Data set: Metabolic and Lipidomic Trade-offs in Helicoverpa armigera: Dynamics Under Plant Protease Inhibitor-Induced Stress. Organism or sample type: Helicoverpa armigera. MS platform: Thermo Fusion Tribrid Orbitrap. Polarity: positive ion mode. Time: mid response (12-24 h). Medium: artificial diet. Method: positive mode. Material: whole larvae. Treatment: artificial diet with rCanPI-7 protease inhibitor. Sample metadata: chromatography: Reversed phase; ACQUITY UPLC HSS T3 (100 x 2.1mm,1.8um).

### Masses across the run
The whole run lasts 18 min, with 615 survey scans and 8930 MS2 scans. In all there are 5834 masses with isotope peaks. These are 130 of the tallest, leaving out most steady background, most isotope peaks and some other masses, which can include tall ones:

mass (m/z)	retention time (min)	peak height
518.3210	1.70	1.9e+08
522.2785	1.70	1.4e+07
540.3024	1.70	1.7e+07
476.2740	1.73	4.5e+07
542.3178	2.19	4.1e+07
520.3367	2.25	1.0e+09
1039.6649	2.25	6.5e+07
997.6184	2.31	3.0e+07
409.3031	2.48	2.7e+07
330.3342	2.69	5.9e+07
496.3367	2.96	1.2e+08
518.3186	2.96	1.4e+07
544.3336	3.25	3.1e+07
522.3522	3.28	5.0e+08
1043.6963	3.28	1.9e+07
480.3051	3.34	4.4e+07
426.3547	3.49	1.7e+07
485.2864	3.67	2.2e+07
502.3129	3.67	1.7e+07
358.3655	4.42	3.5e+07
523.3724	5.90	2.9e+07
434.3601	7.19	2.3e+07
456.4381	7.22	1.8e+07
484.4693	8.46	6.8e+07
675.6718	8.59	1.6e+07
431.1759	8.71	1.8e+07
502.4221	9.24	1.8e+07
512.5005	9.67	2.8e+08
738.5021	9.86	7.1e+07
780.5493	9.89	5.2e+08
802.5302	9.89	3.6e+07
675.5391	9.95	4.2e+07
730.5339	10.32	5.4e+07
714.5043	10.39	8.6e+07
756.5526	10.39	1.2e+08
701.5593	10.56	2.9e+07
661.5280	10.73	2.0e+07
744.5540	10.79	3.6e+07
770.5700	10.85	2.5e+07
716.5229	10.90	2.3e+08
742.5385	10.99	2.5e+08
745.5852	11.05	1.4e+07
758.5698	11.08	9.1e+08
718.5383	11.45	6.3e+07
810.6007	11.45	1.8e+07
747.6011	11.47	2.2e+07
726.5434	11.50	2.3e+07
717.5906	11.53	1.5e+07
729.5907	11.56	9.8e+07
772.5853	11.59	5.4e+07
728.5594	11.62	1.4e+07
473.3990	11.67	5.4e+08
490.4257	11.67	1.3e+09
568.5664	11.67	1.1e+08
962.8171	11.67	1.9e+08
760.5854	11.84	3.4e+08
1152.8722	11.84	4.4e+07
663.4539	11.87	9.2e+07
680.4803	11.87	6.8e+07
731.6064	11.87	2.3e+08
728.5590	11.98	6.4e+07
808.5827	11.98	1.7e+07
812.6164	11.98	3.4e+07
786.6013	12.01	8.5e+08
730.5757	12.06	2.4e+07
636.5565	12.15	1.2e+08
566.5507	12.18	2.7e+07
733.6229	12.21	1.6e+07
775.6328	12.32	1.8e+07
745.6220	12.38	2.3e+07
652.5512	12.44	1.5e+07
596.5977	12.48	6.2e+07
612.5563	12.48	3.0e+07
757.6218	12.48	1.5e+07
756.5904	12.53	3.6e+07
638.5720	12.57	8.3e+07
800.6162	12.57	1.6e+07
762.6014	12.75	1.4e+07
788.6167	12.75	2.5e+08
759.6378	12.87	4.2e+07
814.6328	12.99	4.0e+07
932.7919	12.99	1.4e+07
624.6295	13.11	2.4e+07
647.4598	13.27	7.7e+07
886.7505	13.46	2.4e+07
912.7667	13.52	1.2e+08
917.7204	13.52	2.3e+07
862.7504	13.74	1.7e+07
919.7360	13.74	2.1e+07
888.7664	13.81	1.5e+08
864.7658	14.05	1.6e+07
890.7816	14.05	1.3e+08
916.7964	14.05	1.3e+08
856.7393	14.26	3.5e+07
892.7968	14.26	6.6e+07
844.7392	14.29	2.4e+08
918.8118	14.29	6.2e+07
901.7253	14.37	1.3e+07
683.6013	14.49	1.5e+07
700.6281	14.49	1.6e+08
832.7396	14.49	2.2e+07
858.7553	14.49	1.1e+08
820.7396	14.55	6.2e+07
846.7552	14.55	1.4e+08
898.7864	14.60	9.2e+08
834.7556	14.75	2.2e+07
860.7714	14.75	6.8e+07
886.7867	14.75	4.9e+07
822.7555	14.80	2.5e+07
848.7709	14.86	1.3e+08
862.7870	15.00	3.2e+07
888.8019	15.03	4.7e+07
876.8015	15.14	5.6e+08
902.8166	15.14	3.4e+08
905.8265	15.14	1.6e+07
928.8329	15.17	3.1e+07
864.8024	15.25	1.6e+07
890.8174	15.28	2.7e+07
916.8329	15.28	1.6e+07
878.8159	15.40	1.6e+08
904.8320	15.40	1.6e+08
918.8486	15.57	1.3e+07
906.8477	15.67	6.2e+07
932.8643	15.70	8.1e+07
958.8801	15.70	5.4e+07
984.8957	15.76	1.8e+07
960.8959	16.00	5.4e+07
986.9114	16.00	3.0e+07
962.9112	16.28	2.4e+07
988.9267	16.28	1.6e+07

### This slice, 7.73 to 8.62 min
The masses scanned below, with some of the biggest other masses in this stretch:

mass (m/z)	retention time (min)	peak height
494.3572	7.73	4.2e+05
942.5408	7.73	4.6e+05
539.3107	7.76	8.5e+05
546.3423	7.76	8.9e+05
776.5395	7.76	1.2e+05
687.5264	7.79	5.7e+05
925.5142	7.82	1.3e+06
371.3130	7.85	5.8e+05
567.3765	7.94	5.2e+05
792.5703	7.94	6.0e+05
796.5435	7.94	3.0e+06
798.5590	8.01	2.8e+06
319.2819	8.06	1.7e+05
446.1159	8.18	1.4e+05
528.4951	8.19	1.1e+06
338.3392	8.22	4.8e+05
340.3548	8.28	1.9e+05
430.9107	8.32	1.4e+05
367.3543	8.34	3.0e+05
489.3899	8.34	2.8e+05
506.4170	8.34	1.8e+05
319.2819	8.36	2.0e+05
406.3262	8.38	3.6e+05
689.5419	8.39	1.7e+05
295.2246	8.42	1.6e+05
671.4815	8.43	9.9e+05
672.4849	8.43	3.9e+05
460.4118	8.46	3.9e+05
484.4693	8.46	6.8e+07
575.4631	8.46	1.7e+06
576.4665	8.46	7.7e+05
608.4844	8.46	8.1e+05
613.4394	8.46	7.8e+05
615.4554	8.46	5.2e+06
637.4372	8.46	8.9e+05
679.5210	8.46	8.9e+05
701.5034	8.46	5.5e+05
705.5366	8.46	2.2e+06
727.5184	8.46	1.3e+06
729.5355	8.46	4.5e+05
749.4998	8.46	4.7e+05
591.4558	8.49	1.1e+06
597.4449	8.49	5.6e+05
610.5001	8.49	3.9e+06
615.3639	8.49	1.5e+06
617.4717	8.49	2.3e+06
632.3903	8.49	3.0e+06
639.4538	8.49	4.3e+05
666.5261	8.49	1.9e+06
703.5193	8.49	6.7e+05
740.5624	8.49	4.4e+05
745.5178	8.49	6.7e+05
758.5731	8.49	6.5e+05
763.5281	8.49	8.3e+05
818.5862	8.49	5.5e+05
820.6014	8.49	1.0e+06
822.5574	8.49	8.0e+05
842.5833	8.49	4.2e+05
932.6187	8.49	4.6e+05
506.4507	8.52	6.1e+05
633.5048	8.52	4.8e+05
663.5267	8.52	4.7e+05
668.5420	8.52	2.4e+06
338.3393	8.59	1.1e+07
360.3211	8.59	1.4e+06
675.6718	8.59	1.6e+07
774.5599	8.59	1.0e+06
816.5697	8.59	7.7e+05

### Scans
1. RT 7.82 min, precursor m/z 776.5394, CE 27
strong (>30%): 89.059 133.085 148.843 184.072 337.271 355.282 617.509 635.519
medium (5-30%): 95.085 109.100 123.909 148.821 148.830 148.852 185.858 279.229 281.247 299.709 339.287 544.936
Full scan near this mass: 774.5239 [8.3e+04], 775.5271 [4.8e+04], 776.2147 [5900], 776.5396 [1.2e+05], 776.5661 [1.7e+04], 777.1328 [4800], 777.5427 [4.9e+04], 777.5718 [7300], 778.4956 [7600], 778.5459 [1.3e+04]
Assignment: Mass differences fit C2H8NO4P to 635.519. Low-mass fragments fit 109.100 C8H13+, 95.085 C7H11+, 89.059 C4H9O2+.

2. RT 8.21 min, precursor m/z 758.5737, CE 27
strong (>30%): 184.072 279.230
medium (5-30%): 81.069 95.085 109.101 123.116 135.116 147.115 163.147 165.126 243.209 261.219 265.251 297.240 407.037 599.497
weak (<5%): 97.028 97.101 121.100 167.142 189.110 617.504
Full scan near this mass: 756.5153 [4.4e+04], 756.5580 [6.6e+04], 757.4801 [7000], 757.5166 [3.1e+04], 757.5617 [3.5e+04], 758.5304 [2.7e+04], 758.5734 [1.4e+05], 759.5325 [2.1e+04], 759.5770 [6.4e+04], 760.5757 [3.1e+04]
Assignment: [M+H]+ of PC 34:2, C42H80NO8P (rule-based lipid annotation).

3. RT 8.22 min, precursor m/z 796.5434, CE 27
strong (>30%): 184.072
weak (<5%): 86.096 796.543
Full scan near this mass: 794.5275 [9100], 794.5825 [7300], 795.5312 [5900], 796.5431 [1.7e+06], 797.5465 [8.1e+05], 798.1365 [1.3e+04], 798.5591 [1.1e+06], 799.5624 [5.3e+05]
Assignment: Likely formula C44H78NO9P ([M+H]+, ion C44H79NO9P+). Class: Glycerophospholipids.

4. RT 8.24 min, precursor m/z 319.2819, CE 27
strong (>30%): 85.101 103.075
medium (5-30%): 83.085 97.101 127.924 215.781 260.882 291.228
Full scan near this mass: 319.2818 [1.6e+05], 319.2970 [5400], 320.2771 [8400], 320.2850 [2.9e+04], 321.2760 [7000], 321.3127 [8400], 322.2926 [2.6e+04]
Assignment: Likely formula C18H38O4 ([M+H]+, ion C18H39O4+). Class: Organooxygen compounds.
Structure candidates for C18H38O4 [M+H]+, most likely first: 11% 1-[2-[2-(2-methoxyethoxy)ethoxy]ethoxy]undecane, CCCCCCCCCCCOCCOCCOCCOC; 89% not listed

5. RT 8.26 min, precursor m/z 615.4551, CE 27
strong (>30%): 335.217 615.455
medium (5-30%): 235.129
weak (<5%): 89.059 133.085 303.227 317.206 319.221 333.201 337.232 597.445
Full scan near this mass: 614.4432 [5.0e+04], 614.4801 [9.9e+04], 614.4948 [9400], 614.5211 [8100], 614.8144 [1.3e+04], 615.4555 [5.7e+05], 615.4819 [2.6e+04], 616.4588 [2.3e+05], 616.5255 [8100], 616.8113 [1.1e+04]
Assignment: Likely formula C36H64O6 ([M+Na]+, ion C36H64NaO6+). Class: Fatty Acyls.

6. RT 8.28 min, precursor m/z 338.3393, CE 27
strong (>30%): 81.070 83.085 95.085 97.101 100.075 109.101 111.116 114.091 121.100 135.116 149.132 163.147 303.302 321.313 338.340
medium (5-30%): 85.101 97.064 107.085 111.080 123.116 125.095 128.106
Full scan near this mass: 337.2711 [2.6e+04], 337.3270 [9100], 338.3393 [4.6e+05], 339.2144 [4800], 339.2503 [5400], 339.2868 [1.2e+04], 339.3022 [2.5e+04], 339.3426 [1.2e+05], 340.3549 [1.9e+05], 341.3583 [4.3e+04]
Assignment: Ion formula C22H44NO+; adduct and structure open. Class: Fatty Acyls.

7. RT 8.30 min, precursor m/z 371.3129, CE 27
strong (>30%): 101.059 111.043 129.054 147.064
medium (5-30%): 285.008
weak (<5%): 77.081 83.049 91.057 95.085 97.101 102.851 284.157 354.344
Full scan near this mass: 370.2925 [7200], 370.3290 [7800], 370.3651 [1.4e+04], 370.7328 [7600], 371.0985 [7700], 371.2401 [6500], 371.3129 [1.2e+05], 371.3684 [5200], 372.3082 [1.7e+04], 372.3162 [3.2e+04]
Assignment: Putatively Di(2-ethylhexyl) adipate (C22H42O4, [M+H]+): CCCCC(CC)COC(=O)CCCCC(=O)OCC(CC)CCCC. (Lipids and lipid-like molecules > Fatty Acyls)

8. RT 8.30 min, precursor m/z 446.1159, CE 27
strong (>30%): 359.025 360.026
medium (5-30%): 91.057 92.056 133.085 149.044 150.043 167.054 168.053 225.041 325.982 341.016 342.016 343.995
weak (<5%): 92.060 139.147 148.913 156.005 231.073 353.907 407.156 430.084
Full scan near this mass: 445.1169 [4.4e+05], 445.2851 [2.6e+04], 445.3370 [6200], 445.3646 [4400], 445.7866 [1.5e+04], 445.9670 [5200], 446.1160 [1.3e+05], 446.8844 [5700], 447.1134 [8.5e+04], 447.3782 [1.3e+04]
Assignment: Precursor ion composition C17H17FN9O3S+; no structure assigned.

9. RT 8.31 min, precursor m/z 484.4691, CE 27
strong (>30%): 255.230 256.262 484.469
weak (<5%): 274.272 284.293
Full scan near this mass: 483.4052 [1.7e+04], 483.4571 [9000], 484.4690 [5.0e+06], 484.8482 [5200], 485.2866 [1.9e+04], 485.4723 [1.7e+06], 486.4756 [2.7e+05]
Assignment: Ion formula C30H62NO3+; adduct and structure open.

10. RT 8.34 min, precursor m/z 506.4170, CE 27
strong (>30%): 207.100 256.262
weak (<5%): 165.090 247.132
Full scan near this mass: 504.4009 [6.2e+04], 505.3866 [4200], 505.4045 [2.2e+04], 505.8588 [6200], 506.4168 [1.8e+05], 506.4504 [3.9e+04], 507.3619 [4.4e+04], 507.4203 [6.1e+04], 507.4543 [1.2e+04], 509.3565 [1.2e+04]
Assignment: Ion formula C31H56NO4+; adduct and structure open. Class: Prenol lipids.

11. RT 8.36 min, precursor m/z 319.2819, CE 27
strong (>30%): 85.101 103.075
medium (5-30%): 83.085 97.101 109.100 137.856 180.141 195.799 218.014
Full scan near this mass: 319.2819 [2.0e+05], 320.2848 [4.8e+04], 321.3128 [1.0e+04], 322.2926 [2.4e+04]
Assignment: Likely formula C18H38O4 ([M+H]+, ion C18H39O4+). Class: Organooxygen compounds.
Structure candidates for C18H38O4 [M+H]+, most likely first: 11% 1-[2-[2-(2-methoxyethoxy)ethoxy]ethoxy]undecane, CCCCCCCCCCCOCCOCCOCCOC; 89% not listed

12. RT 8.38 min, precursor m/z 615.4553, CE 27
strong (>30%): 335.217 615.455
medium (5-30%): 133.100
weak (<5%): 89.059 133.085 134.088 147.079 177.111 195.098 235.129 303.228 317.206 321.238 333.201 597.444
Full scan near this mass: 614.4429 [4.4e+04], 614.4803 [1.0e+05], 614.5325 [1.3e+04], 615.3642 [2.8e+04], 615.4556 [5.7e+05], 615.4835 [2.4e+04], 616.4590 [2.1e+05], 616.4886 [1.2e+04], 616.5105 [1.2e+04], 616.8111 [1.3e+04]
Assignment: Likely formula C36H64O6 ([M+Na]+, ion C36H64NaO6+).
Structure candidates for C36H64O6 [M+Na]+, most likely first: 7% CCCCCCCCC=CCCCCCCC(OC(=O)CCCCCCCC=CCCCCCCCC(=O)O)C(=O)O; 4% 12-(12-hydroxy-2-oxooctadec-9-enoyl)oxyoctadec-9-enoic acid, CCCCCCC(O)CC=CCCCCCCC(=O)C(=O)OC(CC=CCCCCCCCC(=O)O)CCCCCC; 89% not listed

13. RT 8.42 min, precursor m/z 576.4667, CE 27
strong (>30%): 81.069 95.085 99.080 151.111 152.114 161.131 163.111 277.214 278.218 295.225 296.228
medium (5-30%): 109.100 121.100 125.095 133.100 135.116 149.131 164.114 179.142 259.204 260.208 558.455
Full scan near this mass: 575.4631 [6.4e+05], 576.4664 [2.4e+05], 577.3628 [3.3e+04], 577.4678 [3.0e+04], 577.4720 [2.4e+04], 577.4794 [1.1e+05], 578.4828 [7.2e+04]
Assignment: Ion formula probably C36H63O5+. What was isolated is the M+1 isotope of that ion.

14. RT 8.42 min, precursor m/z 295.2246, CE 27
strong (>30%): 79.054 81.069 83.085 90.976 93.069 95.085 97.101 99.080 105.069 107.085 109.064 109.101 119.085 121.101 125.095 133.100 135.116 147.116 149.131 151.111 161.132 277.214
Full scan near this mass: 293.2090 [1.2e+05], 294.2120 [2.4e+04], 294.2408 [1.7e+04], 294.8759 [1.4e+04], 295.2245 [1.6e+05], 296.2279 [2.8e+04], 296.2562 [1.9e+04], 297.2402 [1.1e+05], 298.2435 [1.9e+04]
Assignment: Ion formula C18H31O3+; adduct and structure open.

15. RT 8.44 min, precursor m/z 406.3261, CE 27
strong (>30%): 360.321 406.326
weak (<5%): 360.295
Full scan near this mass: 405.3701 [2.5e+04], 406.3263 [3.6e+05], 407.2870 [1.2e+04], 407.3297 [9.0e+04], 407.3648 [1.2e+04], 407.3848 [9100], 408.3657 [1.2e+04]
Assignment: Ion formula C23H45NNaO3+; adduct and structure open. This scan alone may not settle the call.
Structure candidates for C23H45NO3 [M+Na]+, most likely first: 19% Serinolamide A, CCCCCCCCCCCCCC=CCCC(=O)N(C)C(CO)COC; 4% 11-(dodecanoylamino)undecanoic acid, CCCCCCCCCCCC(=O)NCCCCCCCCCCC(=O)O; 77% not listed

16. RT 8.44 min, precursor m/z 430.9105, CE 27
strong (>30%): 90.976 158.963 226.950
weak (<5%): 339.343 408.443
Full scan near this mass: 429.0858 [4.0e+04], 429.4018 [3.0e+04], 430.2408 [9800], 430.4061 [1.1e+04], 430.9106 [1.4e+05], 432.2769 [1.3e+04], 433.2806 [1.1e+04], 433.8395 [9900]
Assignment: Reads as salt cluster ion.

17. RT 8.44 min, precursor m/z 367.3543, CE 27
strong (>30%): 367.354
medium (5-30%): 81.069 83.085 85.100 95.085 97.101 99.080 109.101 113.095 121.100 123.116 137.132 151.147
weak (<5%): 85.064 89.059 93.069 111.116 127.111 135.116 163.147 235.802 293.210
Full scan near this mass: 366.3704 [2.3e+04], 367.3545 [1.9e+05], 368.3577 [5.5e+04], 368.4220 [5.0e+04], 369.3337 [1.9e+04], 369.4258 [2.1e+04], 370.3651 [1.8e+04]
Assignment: Likely formula C24H46O2 ([M+H]+, ion C24H47O2+).

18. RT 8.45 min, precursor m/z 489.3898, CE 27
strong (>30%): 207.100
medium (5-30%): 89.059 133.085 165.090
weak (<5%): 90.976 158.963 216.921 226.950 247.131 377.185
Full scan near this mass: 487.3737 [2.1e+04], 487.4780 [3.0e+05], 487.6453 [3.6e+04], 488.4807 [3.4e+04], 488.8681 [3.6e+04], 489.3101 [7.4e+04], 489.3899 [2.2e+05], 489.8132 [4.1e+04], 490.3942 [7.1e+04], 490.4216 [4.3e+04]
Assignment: Ion formula C31H53O4+; adduct and structure open. Class: Prenol lipids.

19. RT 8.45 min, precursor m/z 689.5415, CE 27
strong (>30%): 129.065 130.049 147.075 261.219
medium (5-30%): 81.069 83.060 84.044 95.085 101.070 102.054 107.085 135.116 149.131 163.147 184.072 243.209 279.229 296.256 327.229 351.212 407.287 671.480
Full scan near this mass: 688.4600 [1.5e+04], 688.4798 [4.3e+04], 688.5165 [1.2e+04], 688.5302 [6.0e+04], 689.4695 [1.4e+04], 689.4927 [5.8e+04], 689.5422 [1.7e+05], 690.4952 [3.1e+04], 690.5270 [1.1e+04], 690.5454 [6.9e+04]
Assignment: Likely formula C41H72N2O6 ([M+H]+, ion C41H73N2O6+). Class: Carboxylic acids and derivatives.
Structure candidates for C41H72N2O6 [M+H]+, most likely first: 7% CCCCCCCCC=CCCCCCCCC(=O)OC(C)CCCC=CCC=CCCCCCCCC(=O)NC(CCC(N)=O)C(=O)O (in silico); 5% CCCCCC=CCC=CC(CCCCCCC(=O)NC(CCC(N)=O)C(=O)O)OC(=O)CCCCCCCC=CCCCCCCCC (in silico); 88% not listed

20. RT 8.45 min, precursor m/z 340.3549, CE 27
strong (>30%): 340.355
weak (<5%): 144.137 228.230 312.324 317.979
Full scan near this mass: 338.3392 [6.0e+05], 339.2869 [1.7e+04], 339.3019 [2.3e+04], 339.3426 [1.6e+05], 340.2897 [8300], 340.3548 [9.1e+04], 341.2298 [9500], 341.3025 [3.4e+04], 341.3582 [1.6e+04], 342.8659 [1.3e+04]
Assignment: Ion formula probably C22H46NO+.

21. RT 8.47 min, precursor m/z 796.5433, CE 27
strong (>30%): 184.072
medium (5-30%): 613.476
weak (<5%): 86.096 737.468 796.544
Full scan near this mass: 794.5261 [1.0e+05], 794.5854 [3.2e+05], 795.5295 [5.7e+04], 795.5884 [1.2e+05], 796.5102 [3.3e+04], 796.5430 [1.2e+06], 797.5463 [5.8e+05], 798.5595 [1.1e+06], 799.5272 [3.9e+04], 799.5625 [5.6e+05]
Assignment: Ion formula probably C42H80NNaO9P+. Another ion of the same compound would help confirm this.

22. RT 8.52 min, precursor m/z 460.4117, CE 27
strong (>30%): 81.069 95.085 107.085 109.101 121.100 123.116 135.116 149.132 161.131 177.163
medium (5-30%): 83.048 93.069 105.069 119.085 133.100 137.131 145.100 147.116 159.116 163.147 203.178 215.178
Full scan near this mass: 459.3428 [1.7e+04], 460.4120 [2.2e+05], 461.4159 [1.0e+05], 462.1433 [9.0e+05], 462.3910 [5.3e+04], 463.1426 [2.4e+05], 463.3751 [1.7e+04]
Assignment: Likely formula C30H50O2 ([M+NH4]+, ion C30H54NO2+). Class: Prenol lipids.

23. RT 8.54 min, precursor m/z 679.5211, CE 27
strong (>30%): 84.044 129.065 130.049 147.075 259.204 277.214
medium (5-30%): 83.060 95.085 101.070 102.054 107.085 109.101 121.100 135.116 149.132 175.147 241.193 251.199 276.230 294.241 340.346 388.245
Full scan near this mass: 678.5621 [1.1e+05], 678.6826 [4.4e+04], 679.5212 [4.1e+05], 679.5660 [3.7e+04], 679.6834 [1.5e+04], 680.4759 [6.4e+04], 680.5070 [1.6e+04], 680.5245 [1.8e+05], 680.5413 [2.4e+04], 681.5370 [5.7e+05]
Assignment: Low-mass fragments fit 135.116 C10H15+, 130.049 C5H8NO3+, 102.054 C4H8NO2+, 101.070 C4H9N2O+, 84.044 C4H6NO+.

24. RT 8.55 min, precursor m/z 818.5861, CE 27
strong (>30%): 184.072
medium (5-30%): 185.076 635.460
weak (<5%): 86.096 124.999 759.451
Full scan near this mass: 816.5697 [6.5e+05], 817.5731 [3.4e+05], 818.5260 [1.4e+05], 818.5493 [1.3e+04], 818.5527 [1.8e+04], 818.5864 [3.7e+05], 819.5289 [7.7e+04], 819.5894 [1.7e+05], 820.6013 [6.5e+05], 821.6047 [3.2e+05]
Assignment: Likely the lipid PC 36:2;O2 (C44H84NO10P, [M+H]+). This scan alone may not settle the call.

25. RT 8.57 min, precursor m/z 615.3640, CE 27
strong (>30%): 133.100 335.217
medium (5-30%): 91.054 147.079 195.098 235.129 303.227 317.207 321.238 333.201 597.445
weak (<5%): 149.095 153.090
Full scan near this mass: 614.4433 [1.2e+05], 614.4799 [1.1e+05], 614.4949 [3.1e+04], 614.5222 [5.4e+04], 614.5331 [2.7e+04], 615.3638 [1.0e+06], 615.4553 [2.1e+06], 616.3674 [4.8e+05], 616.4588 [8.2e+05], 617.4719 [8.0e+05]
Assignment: Low-mass fragments fit 133.100 C10H13+, 91.054 C7H7+. The spectrum may be mixed.

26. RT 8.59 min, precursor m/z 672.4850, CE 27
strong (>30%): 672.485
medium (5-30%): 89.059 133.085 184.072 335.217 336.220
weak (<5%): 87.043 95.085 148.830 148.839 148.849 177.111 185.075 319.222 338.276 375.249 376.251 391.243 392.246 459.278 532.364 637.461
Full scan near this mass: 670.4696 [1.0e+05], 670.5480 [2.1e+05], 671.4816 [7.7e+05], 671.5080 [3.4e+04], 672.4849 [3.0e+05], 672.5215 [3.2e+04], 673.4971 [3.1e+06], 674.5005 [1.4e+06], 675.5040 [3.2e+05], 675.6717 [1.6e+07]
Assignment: Low-mass fragments fit 95.085 C7H11+, 89.059 C4H9O2+, 87.043 C4H7O2+.

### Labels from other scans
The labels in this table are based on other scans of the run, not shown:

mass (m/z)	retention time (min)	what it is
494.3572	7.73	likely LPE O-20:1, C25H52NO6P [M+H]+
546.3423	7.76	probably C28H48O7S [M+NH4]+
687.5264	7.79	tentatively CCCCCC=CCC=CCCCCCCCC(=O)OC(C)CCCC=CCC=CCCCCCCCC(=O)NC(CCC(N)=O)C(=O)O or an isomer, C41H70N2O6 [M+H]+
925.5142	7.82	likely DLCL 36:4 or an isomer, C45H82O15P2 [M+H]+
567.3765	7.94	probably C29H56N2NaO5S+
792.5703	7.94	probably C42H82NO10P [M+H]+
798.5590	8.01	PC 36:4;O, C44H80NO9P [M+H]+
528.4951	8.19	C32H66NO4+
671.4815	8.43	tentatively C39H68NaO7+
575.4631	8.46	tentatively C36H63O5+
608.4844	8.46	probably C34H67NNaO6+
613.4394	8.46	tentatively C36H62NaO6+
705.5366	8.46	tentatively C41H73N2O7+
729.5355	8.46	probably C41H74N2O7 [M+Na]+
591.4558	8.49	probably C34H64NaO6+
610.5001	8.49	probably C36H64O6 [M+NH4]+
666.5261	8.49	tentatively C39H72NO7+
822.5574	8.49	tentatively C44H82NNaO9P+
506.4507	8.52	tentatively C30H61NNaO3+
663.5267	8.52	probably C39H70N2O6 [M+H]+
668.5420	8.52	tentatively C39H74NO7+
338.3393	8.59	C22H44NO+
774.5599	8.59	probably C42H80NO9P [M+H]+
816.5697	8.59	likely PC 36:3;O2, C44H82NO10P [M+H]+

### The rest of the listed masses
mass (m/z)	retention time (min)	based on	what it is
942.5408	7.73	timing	probably [M+NH4]+ of the molecule that gives 925.5142 (likely DLCL 36:4 or an isomer)
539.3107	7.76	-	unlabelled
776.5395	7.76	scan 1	unlabelled
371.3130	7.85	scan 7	putatively Di(2-ethylhexyl) adipate, C22H42O4 [M+H]+, usually a lab contaminant
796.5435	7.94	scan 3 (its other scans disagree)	probably C44H78NO9P [M+H]+
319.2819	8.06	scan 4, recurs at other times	probably C18H38O4 [M+H]+ (perhaps background, or a peak's tail)
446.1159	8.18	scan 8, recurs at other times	C17H17FN9O3S+ (perhaps background, or a peak's tail)
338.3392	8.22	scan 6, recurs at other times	C22H44NO+ (perhaps background, or a peak's tail)
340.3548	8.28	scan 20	tentatively C22H46NO+
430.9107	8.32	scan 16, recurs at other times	probably a salt cluster ion (perhaps background, or a peak's tail)
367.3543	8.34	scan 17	probably C24H46O2 [M+H]+
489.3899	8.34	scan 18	C31H53O4+
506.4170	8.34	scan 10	C31H56NO4+
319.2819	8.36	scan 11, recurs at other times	probably C18H38O4 [M+H]+ (perhaps background, or a peak's tail)
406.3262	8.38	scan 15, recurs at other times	probably C23H45NNaO3+ (perhaps background, or a peak's tail)
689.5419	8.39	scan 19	probably C41H72N2O6 [M+H]+
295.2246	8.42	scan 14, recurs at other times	C18H31O3+ (perhaps background, or a peak's tail)
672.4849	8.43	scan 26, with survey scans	probably an isotope peak of 671.4815
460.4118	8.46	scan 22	probably C30H50O2 [M+NH4]+
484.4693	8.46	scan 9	C30H62NO3+
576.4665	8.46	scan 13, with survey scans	probably an isotope peak of 575.4631
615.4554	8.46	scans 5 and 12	probably C36H64O6 [M+Na]+
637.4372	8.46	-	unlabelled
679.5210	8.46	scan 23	unlabelled
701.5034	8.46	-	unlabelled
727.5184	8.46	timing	probably [M+Na]+ of the molecule that gives 705.5366 (tentatively C41H72N2O7)
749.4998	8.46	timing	probably [M+2Na-H]+ of the molecule that gives 705.5366 (tentatively C41H72N2O7)
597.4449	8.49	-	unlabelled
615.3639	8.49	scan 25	unlabelled
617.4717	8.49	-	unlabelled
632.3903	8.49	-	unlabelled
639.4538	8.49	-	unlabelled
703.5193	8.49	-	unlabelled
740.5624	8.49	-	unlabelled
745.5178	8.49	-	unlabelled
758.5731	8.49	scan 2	PC 34:2, C42H80NO8P [M+H]+
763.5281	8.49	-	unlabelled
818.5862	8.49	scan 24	likely PC 36:2;O2, C44H84NO10P [M+H]+
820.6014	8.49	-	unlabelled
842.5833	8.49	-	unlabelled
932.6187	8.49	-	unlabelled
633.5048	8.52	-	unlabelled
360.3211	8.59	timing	probably [M+Na]+ of the molecule that gives 338.3393 (C22H43NO)
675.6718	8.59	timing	probably [2M+H]+ of the molecule that gives 338.3393 (C22H43NO)

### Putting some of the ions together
- At 7.82 min, 2 masses probably come from one molecule, likely DLCL 36:4 or an isomer (C45H82O15P2): 925.5142 [M+H]+ and 942.5408 [M+NH4]+.
- At 8.46 min, 3 masses probably come from one molecule, C41H72N2O7: 705.5366 [M+H]+, 727.5184 [M+Na]+ and 749.4998 [M+2Na-H]+.
- At 8.59 min, 3 masses probably come from one molecule, C22H43NO: 338.3393 [M+H]+, 360.3211 [M+Na]+ and 675.6718 [2M+H]+.